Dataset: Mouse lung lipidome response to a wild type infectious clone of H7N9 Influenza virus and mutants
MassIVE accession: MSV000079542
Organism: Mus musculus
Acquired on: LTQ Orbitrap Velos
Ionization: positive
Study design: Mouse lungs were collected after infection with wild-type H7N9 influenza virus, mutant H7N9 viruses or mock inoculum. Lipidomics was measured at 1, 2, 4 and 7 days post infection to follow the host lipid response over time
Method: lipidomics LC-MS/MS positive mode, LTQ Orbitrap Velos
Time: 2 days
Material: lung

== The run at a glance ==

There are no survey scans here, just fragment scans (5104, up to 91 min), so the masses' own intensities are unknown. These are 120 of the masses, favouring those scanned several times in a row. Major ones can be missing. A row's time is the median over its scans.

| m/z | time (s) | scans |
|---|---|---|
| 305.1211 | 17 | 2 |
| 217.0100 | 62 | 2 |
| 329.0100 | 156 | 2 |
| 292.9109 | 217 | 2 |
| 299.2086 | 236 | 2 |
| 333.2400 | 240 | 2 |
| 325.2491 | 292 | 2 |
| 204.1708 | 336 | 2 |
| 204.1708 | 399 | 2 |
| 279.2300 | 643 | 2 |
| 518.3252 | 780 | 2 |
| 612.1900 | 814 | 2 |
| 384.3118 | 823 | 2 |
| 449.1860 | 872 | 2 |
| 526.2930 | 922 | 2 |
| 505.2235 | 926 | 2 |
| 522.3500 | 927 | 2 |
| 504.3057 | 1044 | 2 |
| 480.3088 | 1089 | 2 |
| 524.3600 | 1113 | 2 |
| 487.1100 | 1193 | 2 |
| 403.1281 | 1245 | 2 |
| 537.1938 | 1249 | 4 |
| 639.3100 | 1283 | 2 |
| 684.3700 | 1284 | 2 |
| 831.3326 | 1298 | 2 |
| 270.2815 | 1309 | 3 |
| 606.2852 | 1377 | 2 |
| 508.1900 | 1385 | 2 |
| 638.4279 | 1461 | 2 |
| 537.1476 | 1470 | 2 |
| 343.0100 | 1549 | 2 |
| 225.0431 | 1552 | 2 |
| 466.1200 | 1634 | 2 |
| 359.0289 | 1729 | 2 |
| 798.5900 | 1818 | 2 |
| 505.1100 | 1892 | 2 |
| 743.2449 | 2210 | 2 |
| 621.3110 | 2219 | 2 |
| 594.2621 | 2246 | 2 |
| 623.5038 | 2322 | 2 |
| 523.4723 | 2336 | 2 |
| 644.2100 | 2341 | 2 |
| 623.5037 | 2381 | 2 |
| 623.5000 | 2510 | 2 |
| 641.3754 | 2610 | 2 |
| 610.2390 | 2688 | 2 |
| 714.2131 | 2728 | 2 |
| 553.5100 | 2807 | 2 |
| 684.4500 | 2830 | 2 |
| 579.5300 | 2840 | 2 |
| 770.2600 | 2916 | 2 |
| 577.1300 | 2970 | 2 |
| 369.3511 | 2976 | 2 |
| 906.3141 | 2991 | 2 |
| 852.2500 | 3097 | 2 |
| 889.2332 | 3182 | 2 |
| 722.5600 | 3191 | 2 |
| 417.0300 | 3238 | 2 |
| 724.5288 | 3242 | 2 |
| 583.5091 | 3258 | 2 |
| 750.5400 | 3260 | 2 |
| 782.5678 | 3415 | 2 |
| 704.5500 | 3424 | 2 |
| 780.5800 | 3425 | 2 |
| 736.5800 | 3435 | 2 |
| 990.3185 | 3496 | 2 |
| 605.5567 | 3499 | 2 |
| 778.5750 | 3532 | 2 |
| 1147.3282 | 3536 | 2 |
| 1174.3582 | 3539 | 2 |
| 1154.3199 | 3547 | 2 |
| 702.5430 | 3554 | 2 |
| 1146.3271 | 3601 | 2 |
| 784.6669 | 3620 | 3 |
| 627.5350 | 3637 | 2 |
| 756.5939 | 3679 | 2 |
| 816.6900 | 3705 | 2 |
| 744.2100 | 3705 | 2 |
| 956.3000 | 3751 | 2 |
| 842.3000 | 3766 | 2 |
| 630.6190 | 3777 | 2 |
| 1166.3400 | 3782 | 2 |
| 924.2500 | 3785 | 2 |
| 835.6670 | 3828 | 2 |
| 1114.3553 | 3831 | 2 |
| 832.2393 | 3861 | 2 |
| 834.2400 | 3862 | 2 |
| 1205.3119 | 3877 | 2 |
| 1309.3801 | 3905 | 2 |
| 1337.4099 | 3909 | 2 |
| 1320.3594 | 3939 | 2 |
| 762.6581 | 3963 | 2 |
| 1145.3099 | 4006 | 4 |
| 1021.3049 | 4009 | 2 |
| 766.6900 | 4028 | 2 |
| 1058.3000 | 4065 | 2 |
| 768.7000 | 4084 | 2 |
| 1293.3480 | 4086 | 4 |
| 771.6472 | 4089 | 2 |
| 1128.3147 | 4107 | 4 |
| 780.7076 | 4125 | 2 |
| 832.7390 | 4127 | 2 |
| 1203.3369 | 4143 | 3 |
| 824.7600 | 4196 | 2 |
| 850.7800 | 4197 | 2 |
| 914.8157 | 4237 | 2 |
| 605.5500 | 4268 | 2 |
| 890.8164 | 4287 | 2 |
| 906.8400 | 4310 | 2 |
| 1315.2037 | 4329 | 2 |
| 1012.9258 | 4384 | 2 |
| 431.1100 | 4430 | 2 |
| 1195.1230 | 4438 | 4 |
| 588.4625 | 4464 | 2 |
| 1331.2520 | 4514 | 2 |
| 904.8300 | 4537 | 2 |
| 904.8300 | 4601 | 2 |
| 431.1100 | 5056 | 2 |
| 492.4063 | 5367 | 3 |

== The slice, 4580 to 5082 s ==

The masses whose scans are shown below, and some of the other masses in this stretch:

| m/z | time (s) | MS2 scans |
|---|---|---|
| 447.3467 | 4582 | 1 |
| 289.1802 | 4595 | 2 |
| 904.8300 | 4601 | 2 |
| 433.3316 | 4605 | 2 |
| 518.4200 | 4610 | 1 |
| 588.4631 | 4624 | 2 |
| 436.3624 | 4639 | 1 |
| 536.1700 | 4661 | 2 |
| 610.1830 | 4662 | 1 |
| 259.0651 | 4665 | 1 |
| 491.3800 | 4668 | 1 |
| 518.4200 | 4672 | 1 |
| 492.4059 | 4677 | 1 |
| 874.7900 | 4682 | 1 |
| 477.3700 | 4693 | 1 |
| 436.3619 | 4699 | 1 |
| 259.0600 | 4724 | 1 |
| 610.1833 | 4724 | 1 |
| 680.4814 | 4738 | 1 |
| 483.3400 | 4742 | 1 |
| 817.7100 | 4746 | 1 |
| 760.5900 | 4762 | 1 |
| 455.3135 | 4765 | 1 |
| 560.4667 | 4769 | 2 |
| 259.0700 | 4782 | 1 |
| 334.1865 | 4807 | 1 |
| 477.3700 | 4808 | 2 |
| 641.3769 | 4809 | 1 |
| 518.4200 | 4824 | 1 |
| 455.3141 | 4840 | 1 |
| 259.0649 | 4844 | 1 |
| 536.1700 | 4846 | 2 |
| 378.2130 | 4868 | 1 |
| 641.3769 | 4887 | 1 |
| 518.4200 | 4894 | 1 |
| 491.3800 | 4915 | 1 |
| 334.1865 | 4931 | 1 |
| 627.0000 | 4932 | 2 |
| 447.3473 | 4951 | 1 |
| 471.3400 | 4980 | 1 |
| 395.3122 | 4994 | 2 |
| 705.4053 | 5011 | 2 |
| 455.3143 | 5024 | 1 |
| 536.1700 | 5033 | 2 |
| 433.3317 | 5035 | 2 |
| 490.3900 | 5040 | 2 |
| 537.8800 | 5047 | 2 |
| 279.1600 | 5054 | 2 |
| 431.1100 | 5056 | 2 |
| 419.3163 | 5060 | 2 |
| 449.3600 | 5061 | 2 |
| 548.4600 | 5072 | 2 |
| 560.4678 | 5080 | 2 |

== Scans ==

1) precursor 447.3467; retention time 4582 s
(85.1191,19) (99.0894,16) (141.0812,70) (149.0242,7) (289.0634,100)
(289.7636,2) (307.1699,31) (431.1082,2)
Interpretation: Ion formula probably C28H47O4+. A better scan would help confirm this. Some main peaks are unassigned, so the spectrum may be mixed.

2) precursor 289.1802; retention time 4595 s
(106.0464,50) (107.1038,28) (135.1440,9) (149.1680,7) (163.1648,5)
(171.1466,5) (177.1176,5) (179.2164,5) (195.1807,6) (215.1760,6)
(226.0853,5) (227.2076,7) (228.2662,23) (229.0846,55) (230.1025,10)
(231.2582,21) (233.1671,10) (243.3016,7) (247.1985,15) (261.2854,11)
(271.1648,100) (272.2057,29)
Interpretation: Ion formula probably C18H25O3+. A better scan would help confirm this. Some main peaks are unassigned, so the spectrum may be mixed.

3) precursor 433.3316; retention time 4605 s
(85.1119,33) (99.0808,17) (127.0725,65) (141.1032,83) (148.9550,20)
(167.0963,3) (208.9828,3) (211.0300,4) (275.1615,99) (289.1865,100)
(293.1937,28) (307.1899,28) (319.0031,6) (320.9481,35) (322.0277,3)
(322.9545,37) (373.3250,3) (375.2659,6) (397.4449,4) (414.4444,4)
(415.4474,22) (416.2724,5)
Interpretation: Low-mass fragments fit 141.1032 C7H13N2O+, 99.0808 C6H11O+. Formula: undetermined. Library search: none.

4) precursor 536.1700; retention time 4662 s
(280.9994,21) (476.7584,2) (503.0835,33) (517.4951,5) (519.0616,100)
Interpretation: Reads as siloxane background ion. A better scan would help confirm this. Confidence 0.93.

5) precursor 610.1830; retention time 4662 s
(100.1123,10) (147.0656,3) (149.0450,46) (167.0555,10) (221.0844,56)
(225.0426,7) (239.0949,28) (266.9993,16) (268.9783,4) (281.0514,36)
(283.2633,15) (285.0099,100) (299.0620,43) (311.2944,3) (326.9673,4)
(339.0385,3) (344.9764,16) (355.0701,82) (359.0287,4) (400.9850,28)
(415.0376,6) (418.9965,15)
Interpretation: Low-mass fragments fit 149.0450 C5H9O5+, 100.1123 C6H14N+. Formula: undetermined. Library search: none.

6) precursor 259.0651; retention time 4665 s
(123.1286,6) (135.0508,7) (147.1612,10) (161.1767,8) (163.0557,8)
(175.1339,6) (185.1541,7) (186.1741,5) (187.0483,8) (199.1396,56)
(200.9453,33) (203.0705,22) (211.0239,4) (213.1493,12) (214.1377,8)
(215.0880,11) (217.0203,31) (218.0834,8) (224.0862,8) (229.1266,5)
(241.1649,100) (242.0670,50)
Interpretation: Formula: undetermined. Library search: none.

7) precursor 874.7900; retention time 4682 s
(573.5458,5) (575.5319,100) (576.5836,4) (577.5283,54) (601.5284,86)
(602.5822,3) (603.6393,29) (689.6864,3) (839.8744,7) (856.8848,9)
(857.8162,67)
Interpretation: Ion formula probably C55H104NO6+.

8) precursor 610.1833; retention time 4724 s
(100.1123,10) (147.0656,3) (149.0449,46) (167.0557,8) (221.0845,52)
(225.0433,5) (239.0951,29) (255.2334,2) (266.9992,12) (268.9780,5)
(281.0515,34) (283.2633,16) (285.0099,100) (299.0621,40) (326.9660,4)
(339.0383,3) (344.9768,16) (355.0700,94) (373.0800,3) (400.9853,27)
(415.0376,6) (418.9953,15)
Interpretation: Low-mass fragments fit 149.0449 C5H9O5+, 100.1123 C6H14N+. Formula: undetermined. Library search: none.

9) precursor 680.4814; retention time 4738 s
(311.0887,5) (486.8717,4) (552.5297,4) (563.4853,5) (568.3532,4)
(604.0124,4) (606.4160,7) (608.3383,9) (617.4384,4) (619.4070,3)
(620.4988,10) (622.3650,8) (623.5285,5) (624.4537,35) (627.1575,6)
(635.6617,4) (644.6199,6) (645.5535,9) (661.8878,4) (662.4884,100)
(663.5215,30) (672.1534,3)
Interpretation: Ion formula probably C42H67NO4P+. Another ion of the same compound would help confirm this. Some main peaks are unassigned, so the spectrum may be mixed.

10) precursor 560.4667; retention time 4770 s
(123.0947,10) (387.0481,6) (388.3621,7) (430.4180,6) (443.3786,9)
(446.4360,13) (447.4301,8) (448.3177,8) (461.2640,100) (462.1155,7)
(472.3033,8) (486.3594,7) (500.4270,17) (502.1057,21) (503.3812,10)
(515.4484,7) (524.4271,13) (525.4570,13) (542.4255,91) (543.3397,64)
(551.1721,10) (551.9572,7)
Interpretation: Ion formula probably C35H62NO4+. A better scan would help confirm this. Some main peaks are unassigned, so the spectrum may be mixed.

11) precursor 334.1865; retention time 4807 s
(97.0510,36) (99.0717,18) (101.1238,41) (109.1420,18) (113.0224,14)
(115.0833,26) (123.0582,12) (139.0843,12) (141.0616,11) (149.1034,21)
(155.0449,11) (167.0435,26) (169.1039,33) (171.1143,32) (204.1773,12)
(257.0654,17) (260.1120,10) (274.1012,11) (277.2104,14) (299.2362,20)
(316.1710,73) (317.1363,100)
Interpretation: Low-mass fragments fit 155.0449 C6H7N2O3+, 97.0510 C3H5N4+. Formula: undetermined. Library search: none.

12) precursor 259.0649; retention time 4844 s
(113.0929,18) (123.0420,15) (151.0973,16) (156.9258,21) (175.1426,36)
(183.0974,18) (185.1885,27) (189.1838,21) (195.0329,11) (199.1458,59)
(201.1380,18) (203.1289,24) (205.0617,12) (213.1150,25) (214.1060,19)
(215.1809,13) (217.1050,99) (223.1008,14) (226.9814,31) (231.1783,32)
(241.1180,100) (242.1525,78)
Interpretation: Formula: undetermined. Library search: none.

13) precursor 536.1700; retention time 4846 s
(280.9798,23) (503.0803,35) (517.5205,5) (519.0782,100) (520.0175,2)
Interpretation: Reads as siloxane background ion. A better scan would help confirm this. Confidence 0.93.

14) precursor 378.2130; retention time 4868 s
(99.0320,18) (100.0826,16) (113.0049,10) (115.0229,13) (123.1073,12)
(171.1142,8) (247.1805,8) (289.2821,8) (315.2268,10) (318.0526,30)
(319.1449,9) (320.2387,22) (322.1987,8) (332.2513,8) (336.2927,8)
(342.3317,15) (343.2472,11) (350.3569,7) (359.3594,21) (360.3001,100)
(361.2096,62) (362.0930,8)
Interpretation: Formula: undetermined. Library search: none.

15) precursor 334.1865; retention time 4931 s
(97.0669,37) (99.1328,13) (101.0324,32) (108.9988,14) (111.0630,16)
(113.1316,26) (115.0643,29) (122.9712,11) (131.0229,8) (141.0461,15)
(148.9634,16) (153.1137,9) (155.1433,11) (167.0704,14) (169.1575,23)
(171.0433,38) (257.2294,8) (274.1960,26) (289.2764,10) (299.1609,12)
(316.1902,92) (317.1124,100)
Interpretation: Low-mass fragments fit 155.1433 C10H19O+, 153.1137 C7H13N4+. Formula: undetermined. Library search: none.

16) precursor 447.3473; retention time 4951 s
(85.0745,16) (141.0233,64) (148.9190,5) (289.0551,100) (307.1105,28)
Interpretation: Ion formula probably C28H47O4+. A better scan would help confirm this. Some main peaks are unassigned, so the spectrum may be mixed.

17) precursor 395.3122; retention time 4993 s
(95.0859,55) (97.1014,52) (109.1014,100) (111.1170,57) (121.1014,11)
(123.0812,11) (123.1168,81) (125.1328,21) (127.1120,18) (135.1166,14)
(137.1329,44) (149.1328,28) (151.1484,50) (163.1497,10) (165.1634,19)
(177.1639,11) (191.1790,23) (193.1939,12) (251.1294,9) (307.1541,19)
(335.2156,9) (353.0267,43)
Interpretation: Low-mass fragments fit 165.1634 C12H21+, 151.1484 C11H19+, 149.1328 C11H17+, 137.1329 C10H17+, 135.1166 C10H15+, 127.1120 C8H15O+, 125.1328 C9H17+, 123.1168 C9H15+, 123.0812 C8H11O+, 121.1014 C9H13+, 111.1170 C8H15+, 109.1014 C8H13+, 97.1014 C7H13+, 95.0859 C7H11+. Formula: undetermined. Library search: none.

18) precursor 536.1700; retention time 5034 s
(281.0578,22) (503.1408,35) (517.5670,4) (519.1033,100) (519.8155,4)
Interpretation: Reads as siloxane background ion. A better scan would help confirm this. Confidence 0.93.

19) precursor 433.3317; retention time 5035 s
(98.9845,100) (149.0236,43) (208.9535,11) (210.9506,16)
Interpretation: Ion formula probably C27H45O4+. Some main peaks are unassigned, so the spectrum may be mixed.

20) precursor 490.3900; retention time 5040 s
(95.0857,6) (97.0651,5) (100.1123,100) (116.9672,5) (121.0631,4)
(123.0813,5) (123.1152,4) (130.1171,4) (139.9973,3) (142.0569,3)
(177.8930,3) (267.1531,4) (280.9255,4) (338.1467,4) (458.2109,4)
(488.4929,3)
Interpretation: Ion formula probably C30H52NO4+. A better scan would help confirm this. Confidence 0.71.
Peak assignments: 123.0813 = C8H11O+ | 100.1123 = C6H14N+ | 97.0651 = C6H9O+ | 95.0857 = C7H11+

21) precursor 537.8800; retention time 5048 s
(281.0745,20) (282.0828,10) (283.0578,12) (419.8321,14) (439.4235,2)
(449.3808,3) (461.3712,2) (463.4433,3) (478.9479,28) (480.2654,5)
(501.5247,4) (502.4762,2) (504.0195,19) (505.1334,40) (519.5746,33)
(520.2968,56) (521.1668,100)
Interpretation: Reads as inorganic or metal-containing ion. A better scan would help confirm this. Confidence 0.78.

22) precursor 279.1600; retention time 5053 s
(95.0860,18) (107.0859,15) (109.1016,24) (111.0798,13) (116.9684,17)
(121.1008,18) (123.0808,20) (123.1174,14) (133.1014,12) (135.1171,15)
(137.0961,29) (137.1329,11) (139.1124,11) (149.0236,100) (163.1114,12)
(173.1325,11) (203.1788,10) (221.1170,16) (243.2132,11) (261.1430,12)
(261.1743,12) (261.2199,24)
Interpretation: Likely formula C16H22O4 ([M+H]+, ion C16H23O4+). Confidence 0.84. Class: Benzene and substituted derivatives.
Chance of each structure for C16H22O4 [M+H]+: Dibutyl phthalate, CCCCOC(=O)c1ccccc1C(=O)OCCCC (0.12) | other (0.88)
Peak assignments: 221.1170 = C13H17O3+ loss of C3H6O | 173.1325 = C13H17+ | 163.1114 = C11H15O+ | 149.0236 = C8H5O3+ | 139.1124 = C9H15O+ | 137.1329 = C10H17+ | 137.0961 = C9H13O+ | 135.1171 = C10H15+ | 133.1014 = C10H13+ | 123.1174 = C9H15+ | 123.0808 = C8H11O+ | 121.1008 = C9H13+ | 111.0798 = C7H11O+ | 109.1016 = C8H13+ | 107.0859 = C8H11+ | 95.0860 = C7H11+

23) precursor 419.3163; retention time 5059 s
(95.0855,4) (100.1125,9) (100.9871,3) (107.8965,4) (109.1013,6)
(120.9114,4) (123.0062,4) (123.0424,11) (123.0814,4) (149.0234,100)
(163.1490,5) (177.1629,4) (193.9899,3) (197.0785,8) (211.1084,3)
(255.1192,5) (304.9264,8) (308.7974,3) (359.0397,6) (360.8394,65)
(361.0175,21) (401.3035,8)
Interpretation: [M+H]+ of C26H42O4; a weak lead is Diisononyl phthalate, CC(C)CCCCCCOC(=O)c1ccccc1C(=O)OCCCCCCC(C)C or something close to it. Confidence 0.55.
Chance of each structure for C26H42O4 [M+H]+: Diisononyl phthalate, CC(C)CCCCCCOC(=O)c1ccccc1C(=O)OCCCCCCC(C)C (0.49) | other (0.51)
Peak assignments: 163.1490 = C12H19+ | 149.0234 = C8H5O3+ | 109.1013 = C8H13+ | 95.0855 = C7H11+

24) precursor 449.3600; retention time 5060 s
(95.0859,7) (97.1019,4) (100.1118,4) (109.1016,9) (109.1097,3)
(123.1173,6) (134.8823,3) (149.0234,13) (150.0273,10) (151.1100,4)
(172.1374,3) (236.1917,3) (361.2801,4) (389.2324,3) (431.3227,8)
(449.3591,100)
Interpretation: Low-mass fragments fit 123.1173 C9H15+, 109.1016 C8H13+, 100.1118 C6H14N+, 97.1019 C7H13+, 95.0859 C7H11+. Formula: undetermined. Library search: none.

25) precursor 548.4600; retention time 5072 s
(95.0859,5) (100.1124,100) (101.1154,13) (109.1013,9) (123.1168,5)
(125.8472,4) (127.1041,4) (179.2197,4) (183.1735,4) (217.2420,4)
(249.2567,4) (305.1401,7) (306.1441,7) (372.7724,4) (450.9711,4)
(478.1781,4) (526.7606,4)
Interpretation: Low-mass fragments fit 123.1168 C9H15+, 109.1013 C8H13+, 100.1124 C6H14N+. Formula: undetermined. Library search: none.

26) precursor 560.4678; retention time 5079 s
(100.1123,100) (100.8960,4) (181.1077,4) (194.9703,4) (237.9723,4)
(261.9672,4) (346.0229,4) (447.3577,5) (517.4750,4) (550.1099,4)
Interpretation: Ion formula probably C35H62NO4+. Confidence 0.72.
Peak assignments: 100.1123 = C6H14N+

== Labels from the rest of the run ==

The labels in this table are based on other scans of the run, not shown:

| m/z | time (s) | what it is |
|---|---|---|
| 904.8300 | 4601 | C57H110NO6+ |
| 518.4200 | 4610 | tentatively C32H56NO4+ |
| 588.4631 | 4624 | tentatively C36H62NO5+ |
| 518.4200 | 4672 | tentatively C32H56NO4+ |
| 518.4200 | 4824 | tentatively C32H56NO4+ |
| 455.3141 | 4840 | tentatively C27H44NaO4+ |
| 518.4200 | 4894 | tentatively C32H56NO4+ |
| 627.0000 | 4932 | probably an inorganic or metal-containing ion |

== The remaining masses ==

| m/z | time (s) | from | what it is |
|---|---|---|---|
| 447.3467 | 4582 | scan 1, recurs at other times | tentatively C28H47O4+ (the spectrum may be mixed) (perhaps background, or a peak's tail) |
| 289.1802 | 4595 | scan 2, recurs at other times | tentatively C18H25O3+ (the spectrum may be mixed) (perhaps background, or a peak's tail) |
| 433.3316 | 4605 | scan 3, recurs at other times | unknown (perhaps background, or a peak's tail) |
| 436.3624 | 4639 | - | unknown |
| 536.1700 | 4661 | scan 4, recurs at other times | probably a siloxane background ion (perhaps background, or a peak's tail) |
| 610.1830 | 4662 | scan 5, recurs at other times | unknown (perhaps background, or a peak's tail) |
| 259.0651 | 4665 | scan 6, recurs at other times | unknown (perhaps background, or a peak's tail) |
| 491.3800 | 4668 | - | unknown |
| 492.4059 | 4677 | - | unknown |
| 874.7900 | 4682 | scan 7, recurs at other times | tentatively C55H104NO6+ (perhaps background, or a peak's tail) |
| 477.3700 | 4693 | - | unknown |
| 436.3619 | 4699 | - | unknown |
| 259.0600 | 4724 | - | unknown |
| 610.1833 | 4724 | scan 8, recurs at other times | unknown (perhaps background, or a peak's tail) |
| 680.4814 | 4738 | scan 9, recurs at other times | tentatively C42H67NO4P+ (the spectrum may be mixed) (perhaps background, or a peak's tail) |
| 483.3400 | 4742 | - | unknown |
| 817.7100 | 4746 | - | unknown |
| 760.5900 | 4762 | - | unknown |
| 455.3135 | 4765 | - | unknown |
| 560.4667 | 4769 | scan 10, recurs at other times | tentatively C35H62NO4+ (the spectrum may be mixed) (perhaps background, or a peak's tail) |
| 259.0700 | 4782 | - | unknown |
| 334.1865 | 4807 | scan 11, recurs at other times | unknown (perhaps background, or a peak's tail) |
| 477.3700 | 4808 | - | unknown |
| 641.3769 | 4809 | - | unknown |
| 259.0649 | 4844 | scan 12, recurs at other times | unknown (perhaps background, or a peak's tail) |
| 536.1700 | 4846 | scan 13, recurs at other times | probably a siloxane background ion (perhaps background, or a peak's tail) |
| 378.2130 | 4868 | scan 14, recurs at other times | unknown (perhaps background, or a peak's tail) |
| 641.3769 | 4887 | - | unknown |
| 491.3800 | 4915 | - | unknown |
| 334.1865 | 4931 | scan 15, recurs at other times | unknown (perhaps background, or a peak's tail) |
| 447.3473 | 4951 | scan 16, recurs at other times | tentatively C28H47O4+ (the spectrum may be mixed) (perhaps background, or a peak's tail) |
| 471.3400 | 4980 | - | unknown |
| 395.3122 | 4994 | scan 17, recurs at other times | unknown (perhaps background, or a peak's tail) |
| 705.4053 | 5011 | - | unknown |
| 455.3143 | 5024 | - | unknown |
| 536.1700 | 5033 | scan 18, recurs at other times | probably a siloxane background ion (perhaps background, or a peak's tail) |
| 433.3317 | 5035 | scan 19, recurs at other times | tentatively C27H45O4+ (the spectrum may be mixed) (perhaps background, or a peak's tail) |
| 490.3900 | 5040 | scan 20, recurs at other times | tentatively C30H52NO4+ (perhaps background, or a peak's tail) |
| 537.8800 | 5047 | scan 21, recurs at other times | probably an inorganic or metal-containing ion (perhaps background, or a peak's tail) |
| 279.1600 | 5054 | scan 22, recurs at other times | probably C16H22O4 [M+H]+ (perhaps background, or a peak's tail) |
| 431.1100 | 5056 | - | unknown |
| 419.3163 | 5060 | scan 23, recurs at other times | tentatively Diisononyl phthalate or an isomer, C26H42O4 [M+H]+, usually a lab contaminant (perhaps background, or a peak's tail) |
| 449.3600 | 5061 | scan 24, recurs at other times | unknown (perhaps background, or a peak's tail) |
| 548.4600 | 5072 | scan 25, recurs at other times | unknown (perhaps background, or a peak's tail) |
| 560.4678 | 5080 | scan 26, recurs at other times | tentatively C35H62NO4+ (perhaps background, or a peak's tail) |